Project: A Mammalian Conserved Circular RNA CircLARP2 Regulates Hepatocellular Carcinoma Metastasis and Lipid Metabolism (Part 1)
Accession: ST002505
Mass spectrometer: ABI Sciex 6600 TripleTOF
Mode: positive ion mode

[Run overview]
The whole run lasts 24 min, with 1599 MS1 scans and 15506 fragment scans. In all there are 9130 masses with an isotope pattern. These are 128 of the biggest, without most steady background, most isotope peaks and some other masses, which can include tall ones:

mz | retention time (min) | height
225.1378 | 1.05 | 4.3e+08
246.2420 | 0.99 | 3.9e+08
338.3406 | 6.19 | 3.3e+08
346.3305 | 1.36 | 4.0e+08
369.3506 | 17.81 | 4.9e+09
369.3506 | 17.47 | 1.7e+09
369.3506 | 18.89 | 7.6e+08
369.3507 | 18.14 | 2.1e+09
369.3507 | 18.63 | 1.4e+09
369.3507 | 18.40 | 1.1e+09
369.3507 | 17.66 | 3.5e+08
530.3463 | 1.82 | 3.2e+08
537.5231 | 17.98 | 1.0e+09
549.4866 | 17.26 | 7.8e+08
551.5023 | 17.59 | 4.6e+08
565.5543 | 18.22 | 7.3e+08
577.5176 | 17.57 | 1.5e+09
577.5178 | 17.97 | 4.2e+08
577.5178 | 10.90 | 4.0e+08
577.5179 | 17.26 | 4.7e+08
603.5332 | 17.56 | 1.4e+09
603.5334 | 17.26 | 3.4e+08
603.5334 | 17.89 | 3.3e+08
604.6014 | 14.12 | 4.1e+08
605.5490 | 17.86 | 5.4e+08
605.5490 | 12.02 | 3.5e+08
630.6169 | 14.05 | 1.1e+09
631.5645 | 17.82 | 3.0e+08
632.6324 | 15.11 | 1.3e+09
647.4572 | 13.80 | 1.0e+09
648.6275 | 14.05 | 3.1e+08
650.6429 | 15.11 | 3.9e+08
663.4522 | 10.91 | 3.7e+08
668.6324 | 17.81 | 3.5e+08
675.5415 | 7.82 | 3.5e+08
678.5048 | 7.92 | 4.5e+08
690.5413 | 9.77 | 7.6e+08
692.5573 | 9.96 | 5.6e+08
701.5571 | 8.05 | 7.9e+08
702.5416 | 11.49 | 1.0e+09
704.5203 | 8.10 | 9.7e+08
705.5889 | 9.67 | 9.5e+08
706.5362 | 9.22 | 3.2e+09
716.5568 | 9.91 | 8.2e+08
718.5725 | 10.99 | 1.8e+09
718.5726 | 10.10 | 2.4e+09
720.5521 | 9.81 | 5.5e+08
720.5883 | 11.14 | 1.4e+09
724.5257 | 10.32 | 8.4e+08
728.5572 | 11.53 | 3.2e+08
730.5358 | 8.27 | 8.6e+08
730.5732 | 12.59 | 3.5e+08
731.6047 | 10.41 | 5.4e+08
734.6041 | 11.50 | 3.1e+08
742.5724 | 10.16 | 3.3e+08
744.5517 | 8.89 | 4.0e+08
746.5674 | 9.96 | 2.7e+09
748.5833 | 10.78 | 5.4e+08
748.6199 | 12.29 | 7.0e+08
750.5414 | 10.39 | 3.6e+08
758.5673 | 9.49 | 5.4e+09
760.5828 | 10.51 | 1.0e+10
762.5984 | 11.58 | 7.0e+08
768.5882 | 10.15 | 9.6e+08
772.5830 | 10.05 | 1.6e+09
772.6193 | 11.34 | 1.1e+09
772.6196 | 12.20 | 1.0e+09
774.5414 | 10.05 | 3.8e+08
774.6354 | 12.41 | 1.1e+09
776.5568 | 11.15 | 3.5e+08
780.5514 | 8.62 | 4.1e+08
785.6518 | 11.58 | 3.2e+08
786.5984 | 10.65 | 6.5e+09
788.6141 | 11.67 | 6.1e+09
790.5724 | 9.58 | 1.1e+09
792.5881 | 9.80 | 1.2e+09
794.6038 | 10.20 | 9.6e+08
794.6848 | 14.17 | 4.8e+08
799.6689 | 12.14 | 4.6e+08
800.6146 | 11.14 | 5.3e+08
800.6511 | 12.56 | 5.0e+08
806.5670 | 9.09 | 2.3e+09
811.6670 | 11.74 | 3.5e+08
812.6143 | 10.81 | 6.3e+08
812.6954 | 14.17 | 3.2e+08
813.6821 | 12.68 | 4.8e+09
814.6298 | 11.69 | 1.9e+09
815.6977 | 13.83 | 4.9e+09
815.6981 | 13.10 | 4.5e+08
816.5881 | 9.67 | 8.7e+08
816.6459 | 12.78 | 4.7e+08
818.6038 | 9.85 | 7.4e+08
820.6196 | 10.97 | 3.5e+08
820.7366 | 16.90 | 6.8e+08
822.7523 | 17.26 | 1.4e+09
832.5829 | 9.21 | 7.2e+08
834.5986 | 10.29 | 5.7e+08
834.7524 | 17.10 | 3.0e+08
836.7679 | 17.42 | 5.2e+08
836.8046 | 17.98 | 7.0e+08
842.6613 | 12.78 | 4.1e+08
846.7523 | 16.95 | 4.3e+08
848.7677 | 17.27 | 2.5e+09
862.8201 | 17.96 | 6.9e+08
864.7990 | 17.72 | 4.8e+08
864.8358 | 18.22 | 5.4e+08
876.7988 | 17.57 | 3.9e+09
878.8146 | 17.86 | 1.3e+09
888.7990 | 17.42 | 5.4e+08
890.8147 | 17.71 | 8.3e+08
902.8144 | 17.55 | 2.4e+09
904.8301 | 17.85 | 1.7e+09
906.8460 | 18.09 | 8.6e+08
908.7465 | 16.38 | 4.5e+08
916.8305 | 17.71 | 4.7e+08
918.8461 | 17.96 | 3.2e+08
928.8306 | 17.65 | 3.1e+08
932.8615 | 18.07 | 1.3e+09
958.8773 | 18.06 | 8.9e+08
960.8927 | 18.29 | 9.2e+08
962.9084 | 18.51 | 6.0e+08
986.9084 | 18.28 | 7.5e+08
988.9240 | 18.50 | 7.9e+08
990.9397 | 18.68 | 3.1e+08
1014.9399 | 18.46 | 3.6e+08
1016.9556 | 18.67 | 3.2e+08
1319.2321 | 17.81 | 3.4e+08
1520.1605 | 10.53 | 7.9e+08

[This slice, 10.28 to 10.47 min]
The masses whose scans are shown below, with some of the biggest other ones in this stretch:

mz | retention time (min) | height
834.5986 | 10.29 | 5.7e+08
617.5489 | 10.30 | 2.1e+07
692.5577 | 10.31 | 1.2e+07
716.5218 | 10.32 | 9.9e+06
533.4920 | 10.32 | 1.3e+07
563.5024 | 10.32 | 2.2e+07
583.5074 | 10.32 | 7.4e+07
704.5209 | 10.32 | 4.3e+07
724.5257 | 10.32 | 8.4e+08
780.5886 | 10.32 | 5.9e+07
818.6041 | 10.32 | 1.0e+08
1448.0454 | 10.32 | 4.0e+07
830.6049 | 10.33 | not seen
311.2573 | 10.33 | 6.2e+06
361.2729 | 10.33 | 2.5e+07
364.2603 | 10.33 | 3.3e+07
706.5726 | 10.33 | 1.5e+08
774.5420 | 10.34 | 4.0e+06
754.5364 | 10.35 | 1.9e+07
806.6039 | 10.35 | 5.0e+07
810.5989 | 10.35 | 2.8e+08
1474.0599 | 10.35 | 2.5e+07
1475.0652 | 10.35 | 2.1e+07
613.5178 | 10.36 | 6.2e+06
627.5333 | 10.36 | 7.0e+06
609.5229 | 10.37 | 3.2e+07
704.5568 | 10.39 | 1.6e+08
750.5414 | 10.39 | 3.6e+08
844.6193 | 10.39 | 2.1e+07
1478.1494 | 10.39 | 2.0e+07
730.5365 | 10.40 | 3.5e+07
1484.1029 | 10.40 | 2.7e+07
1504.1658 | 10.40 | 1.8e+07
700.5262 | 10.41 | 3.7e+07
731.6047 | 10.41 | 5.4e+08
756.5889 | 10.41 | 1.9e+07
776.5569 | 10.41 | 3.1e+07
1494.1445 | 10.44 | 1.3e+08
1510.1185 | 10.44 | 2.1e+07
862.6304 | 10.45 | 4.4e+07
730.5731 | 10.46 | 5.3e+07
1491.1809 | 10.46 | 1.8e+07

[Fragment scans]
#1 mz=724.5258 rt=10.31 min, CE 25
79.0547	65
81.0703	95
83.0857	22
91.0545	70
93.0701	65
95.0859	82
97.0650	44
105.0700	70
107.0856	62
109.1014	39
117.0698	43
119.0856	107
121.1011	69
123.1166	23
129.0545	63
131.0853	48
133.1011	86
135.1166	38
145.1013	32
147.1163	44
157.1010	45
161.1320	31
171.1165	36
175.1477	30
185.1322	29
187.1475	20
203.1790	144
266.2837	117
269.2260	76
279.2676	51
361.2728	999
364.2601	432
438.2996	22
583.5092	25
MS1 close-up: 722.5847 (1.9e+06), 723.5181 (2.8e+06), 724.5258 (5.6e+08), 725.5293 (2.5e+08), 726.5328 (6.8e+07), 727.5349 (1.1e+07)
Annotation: Ion formula C41H75NO7P+; adduct and structure open. Likely class: Glycerophospholipids.
Peak formulas, by exact mass: m/z 79.0547 C6H7+ | m/z 81.0703 C6H9+ | m/z 91.0545 C7H7+ | m/z 93.0701 C7H9+ | m/z 95.0859 C7H11+ | m/z 97.0650 C6H9O+ | m/z 105.0700 C8H9+ | m/z 107.0856 C8H11+ | m/z 117.0698 C9H9+ | m/z 119.0856 C9H11+ | m/z 121.1011 C9H13+ | m/z 129.0545 C6H9O3+ | m/z 131.0853 C10H11+ | m/z 133.1011 C10H13+ | m/z 147.1163 C11H15+ | m/z 157.1010 C12H13+ | m/z 203.1790 C15H23+ | m/z 266.2837 C18H36N+ | m/z 269.2260 C20H29+ | m/z 279.2676 C19H35O+ | m/z 361.2728 C23H37O3+ | m/z 364.2601 C22H36O4+•

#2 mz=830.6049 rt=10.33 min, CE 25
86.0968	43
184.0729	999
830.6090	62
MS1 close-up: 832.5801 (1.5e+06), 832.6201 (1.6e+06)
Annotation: Best ion formula, uncertain: C49H85NO7P+. Another ion of the same compound would help confirm this.
Peak formulas, by exact mass: m/z 86.0968 C5H12N+ | m/z 184.0729 C5H15NO4P+ | m/z 830.6090 C49H85NO7P+ precursor

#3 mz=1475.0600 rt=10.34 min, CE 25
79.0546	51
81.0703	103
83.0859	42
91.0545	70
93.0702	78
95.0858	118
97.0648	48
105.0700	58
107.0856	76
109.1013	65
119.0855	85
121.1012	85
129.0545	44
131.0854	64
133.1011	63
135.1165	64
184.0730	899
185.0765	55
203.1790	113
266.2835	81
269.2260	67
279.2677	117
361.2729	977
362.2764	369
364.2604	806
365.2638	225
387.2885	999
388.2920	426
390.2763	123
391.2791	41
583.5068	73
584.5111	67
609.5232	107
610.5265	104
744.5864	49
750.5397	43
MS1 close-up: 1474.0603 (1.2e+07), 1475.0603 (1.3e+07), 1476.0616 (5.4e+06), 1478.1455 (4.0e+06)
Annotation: Low-mass fragments fit 135.1165 C10H15+, 133.1011 C10H13+, 131.0854 C10H11+, 121.1012 C9H13+, 119.0855 C9H11+, 109.1013 C8H13+, 107.0856 C8H11+, 105.0700 C8H9+, 95.0858 C7H11+, 93.0702 C7H9+, 91.0545 C7H7+, 81.0703 C6H9+, 79.0546 C6H7+. Formula: undetermined. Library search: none.

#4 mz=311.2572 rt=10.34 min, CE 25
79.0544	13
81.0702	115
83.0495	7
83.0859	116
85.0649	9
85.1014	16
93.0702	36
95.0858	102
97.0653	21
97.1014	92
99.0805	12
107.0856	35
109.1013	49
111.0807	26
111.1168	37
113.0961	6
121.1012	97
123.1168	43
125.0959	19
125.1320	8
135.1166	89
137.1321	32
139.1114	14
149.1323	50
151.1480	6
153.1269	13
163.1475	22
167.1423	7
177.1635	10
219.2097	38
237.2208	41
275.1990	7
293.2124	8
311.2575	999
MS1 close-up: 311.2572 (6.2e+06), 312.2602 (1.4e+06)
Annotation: Ion formula C19H35O3+; adduct and structure open. Likely class: Glycerolipids. May be an in-source fragment.
Peak formulas, by exact mass: m/z 79.0544 C6H7+ | m/z 81.0702 C6H9+ | m/z 83.0495 C5H7O+ | m/z 83.0859 C6H11+ | m/z 85.0649 C5H9O+ | m/z 85.1014 C6H13+ | m/z 93.0702 C7H9+ | m/z 95.0858 C7H11+ | m/z 97.0653 C6H9O+ | m/z 97.1014 C7H13+ | m/z 99.0805 C6H11O+ | m/z 107.0856 C8H11+ | m/z 109.1013 C8H13+ | m/z 111.0807 C7H11O+ | m/z 111.1168 C8H15+ | m/z 113.0961 C7H13O+ (C12H22O2 lost) | m/z 121.1012 C9H13+ (C10H22O3 lost) | m/z 123.1168 C9H15+ (C10H20O3 lost) | m/z 125.0959 C8H13O+ (C11H22O2 lost) | m/z 125.1320 C9H17+ (C10H18O3 lost) | m/z 135.1166 C10H15+ (C9H20O3 lost) | m/z 137.1321 C10H17+ (C9H18O3 lost) | m/z 139.1114 C9H15O+ (C10H20O2 lost) | m/z 149.1323 C11H17+ (C8H18O3 lost) | m/z 151.1480 C11H19+ (C8H16O3 lost) | m/z 153.1269 C10H17O+ (C9H18O2 lost) | m/z 163.1475 C12H19+ (C7H16O3 lost) | m/z 167.1423 C11H19O+ (C8H16O2 lost) | m/z 177.1635 C13H21+ (C6H14O3 lost) | m/z 237.2208 C16H29O+ (C3H6O2 lost) | m/z 311.2575 C19H35O3+ precursor

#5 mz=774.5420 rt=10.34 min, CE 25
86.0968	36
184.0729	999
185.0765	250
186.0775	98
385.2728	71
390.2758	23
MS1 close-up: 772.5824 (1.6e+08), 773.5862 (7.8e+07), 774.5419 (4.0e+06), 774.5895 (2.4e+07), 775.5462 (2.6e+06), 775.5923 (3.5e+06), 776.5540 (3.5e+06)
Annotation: Ion formula C45H77NO7P+; adduct and structure open. Likely class: Glycerophospholipids.
Peak formulas, by exact mass: m/z 184.0729 C5H15NO4P+

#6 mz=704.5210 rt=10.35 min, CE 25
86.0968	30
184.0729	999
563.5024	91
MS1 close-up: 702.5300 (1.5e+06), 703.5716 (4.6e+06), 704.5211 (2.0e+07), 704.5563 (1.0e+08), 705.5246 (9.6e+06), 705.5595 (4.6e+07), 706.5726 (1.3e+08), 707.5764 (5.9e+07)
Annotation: Ion formula C38H75NO8P+; adduct and structure open. Likely class: Glycerophospholipids.
Peak formulas, by exact mass: m/z 184.0729 C5H15NO4P+ | m/z 563.5024 C36H67O4+ (C2H8NO4P lost)

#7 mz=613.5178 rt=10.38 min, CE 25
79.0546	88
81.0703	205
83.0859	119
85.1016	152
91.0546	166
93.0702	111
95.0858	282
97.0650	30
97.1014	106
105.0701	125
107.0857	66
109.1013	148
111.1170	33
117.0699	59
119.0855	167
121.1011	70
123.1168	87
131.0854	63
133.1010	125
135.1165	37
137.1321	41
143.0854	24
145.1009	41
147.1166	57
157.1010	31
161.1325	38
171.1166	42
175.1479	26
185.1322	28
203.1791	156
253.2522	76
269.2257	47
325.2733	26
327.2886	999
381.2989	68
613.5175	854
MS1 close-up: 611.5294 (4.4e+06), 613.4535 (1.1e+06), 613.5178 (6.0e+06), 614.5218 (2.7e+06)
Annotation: Ion formula C40H69O4+; adduct and structure open. Likely class: Glycerolipids.
Peak formulas, by exact mass: m/z 79.0546 C6H7+ | m/z 81.0703 C6H9+ | m/z 83.0859 C6H11+ | m/z 85.1016 C6H13+ | m/z 91.0546 C7H7+ | m/z 93.0702 C7H9+ | m/z 95.0858 C7H11+ | m/z 97.1014 C7H13+ | m/z 105.0701 C8H9+ | m/z 107.0857 C8H11+ | m/z 109.1013 C8H13+ | m/z 117.0699 C9H9+ | m/z 119.0855 C9H11+ | m/z 121.1011 C9H13+ | m/z 123.1168 C9H15+ | m/z 131.0854 C10H11+ | m/z 133.1010 C10H13+ | m/z 137.1321 C10H17+ | m/z 145.1009 C11H13+ | m/z 147.1166 C11H15+ | m/z 171.1166 C13H15+ | m/z 203.1791 C15H23+ | m/z 253.2522 C17H33O+ | m/z 269.2257 C20H29+ | m/z 327.2886 C20H39O3+ | m/z 613.5175 C40H69O4+ precursor

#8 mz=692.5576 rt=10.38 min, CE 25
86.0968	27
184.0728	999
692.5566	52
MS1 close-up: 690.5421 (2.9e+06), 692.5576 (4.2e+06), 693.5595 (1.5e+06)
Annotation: Lipid PC O-30:0 (C38H78NO7P, [M+H]+); chains and positions are not fixed.
Peak formulas, by exact mass: m/z 184.0728 C5H15NO4P+ | m/z 692.5566 C38H79NO7P+ precursor

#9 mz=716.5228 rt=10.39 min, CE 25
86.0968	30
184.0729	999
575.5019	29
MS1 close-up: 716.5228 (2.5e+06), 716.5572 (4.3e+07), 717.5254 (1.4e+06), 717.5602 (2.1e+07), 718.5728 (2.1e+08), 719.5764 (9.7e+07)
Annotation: C39H75NO8P+; most likely C39H74NO8P as [M+H]+. No structure assigned. Likely class: Glycerophospholipids.
Peak formulas, by exact mass: m/z 184.0729 C5H15NO4P+

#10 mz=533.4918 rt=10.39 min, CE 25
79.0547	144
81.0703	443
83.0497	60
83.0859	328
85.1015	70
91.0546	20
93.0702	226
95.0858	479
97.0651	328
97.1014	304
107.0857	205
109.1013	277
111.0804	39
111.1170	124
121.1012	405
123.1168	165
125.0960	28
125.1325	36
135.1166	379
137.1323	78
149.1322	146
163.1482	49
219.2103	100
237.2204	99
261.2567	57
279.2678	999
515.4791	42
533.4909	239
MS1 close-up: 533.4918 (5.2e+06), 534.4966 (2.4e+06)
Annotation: Ion formula C35H65O3+; adduct and structure open.
Peak formulas, by exact mass: m/z 79.0547 C6H7+ | m/z 81.0703 C6H9+ | m/z 83.0497 C5H7O+ | m/z 83.0859 C6H11+ | m/z 85.1015 C6H13+ | m/z 93.0702 C7H9+ | m/z 95.0858 C7H11+ | m/z 97.0651 C6H9O+ | m/z 97.1014 C7H13+ | m/z 107.0857 C8H11+ | m/z 109.1013 C8H13+ | m/z 111.1170 C8H15+ | m/z 121.1012 C9H13+ | m/z 123.1168 C9H15+ | m/z 135.1166 C10H15+ | m/z 137.1323 C10H17+ | m/z 149.1322 C11H17+ | m/z 163.1482 C12H19+ | m/z 219.2103 C16H27+ | m/z 279.2678 C19H35O+ | m/z 533.4909 C35H65O3+ precursor

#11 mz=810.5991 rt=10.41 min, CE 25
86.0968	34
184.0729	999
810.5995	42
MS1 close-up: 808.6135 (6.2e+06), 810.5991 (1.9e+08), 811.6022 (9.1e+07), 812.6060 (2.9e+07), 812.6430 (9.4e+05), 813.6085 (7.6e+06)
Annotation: C46H85NO8P+; most likely C46H84NO8P as [M+H]+. No structure assigned. Likely class: Glycerophospholipids.
Peak formulas, by exact mass: m/z 184.0729 C5H15NO4P+ | m/z 810.5995 C46H85NO8P+ precursor

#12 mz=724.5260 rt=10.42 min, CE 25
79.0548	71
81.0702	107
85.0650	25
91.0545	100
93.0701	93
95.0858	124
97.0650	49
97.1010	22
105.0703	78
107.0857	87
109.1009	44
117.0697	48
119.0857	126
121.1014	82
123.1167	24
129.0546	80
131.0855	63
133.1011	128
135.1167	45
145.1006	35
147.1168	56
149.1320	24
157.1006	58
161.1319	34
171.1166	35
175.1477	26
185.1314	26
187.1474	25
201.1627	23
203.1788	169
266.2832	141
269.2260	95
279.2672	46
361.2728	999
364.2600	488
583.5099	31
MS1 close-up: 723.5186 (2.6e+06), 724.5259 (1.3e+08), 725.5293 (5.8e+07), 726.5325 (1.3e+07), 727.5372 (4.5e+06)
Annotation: Ion formula C41H75NO7P+; adduct and structure open. Likely class: Glycerophospholipids.
Peak formulas, by exact mass: m/z 79.0548 C6H7+ | m/z 81.0702 C6H9+ | m/z 91.0545 C7H7+ | m/z 93.0701 C7H9+ | m/z 95.0858 C7H11+ | m/z 97.0650 C6H9O+ | m/z 105.0703 C8H9+ | m/z 107.0857 C8H11+ | m/z 109.1009 C8H13+ | m/z 117.0697 C9H9+ | m/z 119.0857 C9H11+ | m/z 121.1014 C9H13+ | m/z 129.0546 C6H9O3+ | m/z 131.0855 C10H11+ | m/z 133.1011 C10H13+ | m/z 135.1167 C10H15+ | m/z 147.1168 C11H15+ | m/z 157.1006 C12H13+ | m/z 203.1788 C15H23+ | m/z 269.2260 C20H29+ | m/z 361.2728 C23H37O3+ | m/z 364.2600 C22H36O4+•

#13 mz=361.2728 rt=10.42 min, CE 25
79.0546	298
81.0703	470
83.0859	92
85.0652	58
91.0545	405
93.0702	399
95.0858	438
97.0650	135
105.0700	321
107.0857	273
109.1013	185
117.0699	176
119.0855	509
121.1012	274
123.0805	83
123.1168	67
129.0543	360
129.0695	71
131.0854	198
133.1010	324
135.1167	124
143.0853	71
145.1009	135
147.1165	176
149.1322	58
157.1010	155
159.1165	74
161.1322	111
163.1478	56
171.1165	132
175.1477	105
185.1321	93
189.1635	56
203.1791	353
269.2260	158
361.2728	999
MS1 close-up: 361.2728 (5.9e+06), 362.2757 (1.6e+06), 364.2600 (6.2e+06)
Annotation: Comes out with scan 1, which has this ion among its fragments, so it may be a piece broken off in the ion source. Without that clue: Ion formula C23H37O3+; adduct and structure open. May be an in-source fragment.
Peak formulas, by exact mass: m/z 79.0546 C6H7+ | m/z 81.0703 C6H9+ | m/z 83.0859 C6H11+ | m/z 85.0652 C5H9O+ | m/z 91.0545 C7H7+ | m/z 93.0702 C7H9+ | m/z 95.0858 C7H11+ | m/z 97.0650 C6H9O+ | m/z 105.0700 C8H9+ | m/z 107.0857 C8H11+ | m/z 109.1013 C8H13+ | m/z 117.0699 C9H9+ | m/z 119.0855 C9H11+ | m/z 121.1012 C9H13+ | m/z 123.0805 C8H11O+ | m/z 123.1168 C9H15+ | m/z 129.0543 C6H9O3+ | m/z 129.0695 C10H9+ | m/z 131.0854 C10H11+ | m/z 133.1010 C10H13+ | m/z 135.1167 C10H15+ | m/z 143.0853 C11H11+ | m/z 145.1009 C11H13+ | m/z 147.1165 C11H15+ | m/z 149.1322 C11H17+ | m/z 157.1010 C12H13+ | m/z 159.1165 C12H15+ | m/z 161.1322 C12H17+ | m/z 163.1478 C12H19+ (C11H18O3 lost) | m/z 171.1165 C13H15+ (C10H22O3 lost) | m/z 175.1477 C13H19+ (C10H18O3 lost) | m/z 185.1321 C14H17+ (C9H20O3 lost) | m/z 189.1635 C14H21+ (C9H16O3 lost) | m/z 203.1791 C15H23+ (C8H14O3 lost) | m/z 269.2260 C20H29+ (C3H8O3 lost) | m/z 361.2728 C23H37O3+ precursor

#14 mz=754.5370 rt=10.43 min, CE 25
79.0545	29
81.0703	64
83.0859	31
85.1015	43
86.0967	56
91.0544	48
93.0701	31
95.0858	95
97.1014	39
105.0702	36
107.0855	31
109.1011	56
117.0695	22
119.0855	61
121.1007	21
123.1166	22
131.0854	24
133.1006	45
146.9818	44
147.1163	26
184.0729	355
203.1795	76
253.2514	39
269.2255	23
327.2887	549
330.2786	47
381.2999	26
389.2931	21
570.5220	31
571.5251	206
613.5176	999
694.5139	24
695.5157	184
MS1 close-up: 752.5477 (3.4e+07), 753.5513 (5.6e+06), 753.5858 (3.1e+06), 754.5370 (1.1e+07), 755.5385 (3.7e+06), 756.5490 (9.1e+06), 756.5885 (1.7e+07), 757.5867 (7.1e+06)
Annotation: Ion formula C42H77NO8P+; adduct and structure open. Likely class: Glycerophospholipids.
Peak formulas, by exact mass: m/z 81.0703 C6H9+ | m/z 85.1015 C6H13+ | m/z 86.0967 C5H12N+ | m/z 91.0544 C7H7+ | m/z 95.0858 C7H11+ | m/z 109.1011 C8H13+ | m/z 119.0855 C9H11+ | m/z 133.1006 C10H13+ | m/z 184.0729 C5H15NO4P+ | m/z 203.1795 C15H23+ | m/z 327.2887 C20H39O3+ | m/z 330.2786 C22H36NO+ | m/z 613.5176 C40H69O4+ (C2H8NO4P lost)

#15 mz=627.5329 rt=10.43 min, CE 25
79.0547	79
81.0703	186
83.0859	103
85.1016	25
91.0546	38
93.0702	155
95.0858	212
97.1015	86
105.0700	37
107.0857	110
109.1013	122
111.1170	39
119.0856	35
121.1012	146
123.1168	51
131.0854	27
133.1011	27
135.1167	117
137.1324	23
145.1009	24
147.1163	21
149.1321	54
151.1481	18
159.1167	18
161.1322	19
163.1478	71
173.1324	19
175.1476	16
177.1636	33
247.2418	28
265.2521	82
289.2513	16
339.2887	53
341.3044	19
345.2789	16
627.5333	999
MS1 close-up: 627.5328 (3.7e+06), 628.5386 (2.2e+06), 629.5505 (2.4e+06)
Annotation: C41H71O4+; most likely C41H72O5 as [M+H-H2O]+. No structure assigned. Likely class: Glycerolipids.
Peak formulas, by exact mass: m/z 79.0547 C6H7+ | m/z 81.0703 C6H9+ | m/z 83.0859 C6H11+ | m/z 85.1016 C6H13+ | m/z 91.0546 C7H7+ | m/z 93.0702 C7H9+ | m/z 95.0858 C7H11+ | m/z 97.1015 C7H13+ | m/z 105.0700 C8H9+ | m/z 107.0857 C8H11+ | m/z 109.1013 C8H13+ | m/z 111.1170 C8H15+ | m/z 119.0856 C9H11+ | m/z 121.1012 C9H13+ | m/z 123.1168 C9H15+ | m/z 131.0854 C10H11+ | m/z 133.1011 C10H13+ | m/z 135.1167 C10H15+ | m/z 137.1324 C10H17+ | m/z 145.1009 C11H13+ | m/z 147.1163 C11H15+ | m/z 149.1321 C11H17+ | m/z 151.1481 C11H19+ | m/z 159.1167 C12H15+ | m/z 161.1322 C12H17+ | m/z 163.1478 C12H19+ | m/z 173.1324 C13H17+ | m/z 175.1476 C13H19+ | m/z 177.1636 C13H21+ | m/z 247.2418 C18H31+ | m/z 265.2521 C18H33O+ | m/z 339.2887 C21H39O3+ | m/z 341.3044 C21H41O3+ | m/z 345.2789 C23H37O2+ | m/z 627.5333 C41H71O4+ precursor

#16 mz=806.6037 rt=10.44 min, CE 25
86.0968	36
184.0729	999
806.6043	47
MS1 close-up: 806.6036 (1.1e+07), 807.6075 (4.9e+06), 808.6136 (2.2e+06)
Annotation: Best ion formula, uncertain: C47H85NO7P+.
Peak formulas, by exact mass: m/z 184.0729 C5H15NO4P+ | m/z 806.6043 C47H85NO7P+ precursor

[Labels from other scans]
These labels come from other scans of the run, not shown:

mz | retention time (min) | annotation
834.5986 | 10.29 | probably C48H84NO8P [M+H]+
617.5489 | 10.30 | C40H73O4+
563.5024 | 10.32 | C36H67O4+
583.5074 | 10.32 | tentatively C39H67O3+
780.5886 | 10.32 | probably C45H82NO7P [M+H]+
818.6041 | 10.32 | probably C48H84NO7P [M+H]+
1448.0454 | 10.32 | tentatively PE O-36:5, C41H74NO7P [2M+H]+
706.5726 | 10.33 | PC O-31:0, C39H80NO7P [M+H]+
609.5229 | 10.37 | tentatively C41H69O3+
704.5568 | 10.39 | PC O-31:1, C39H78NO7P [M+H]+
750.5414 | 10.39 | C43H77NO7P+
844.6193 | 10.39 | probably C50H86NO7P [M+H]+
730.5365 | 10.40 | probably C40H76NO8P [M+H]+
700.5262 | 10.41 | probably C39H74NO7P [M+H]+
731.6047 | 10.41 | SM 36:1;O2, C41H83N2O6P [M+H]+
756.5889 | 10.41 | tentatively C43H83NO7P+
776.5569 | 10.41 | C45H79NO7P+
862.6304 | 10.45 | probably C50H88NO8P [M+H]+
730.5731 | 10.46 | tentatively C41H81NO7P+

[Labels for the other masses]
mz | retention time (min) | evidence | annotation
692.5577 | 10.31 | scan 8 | PC O-30:0, C38H78NO7P [M+H]+
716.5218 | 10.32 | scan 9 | probably C39H74NO8P [M+H]+
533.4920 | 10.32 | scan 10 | C35H65O3+
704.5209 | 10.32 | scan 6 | C38H75NO8P+
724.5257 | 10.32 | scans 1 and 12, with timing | probably [M+H]+ of the molecule that gives 1448.0454 (tentatively PE O-36:5)
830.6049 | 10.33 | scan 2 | tentatively C49H85NO7P+ (not in the survey scan, so doubtful)
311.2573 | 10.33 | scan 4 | C19H35O3+
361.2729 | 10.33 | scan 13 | C23H37O3+
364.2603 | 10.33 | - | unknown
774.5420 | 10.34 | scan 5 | C45H77NO7P+
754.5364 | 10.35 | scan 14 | C42H77NO8P+
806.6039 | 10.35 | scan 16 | tentatively C47H85NO7P+
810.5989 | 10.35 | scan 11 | probably C46H84NO8P [M+H]+
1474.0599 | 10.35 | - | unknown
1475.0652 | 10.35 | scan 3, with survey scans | probably an isotope peak of 1474.0599
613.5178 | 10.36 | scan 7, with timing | C40H69O4+, probably an in-source fragment of the molecule that gives 754.5364 (C42H77NO8P+)
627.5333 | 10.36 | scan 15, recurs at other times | probably C41H72O5 [M+H-H2O]+ (perhaps background, or a peak's tail)
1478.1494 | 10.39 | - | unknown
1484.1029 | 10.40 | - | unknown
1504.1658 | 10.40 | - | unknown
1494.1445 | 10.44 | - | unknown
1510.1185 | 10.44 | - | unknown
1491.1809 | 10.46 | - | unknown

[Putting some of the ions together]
- At 10.32 min, 2 masses probably come from one molecule, tentatively PE O-36:5 (C41H74NO7P): 1448.0454 [2M+H]+ and 724.5257 [M+H]+.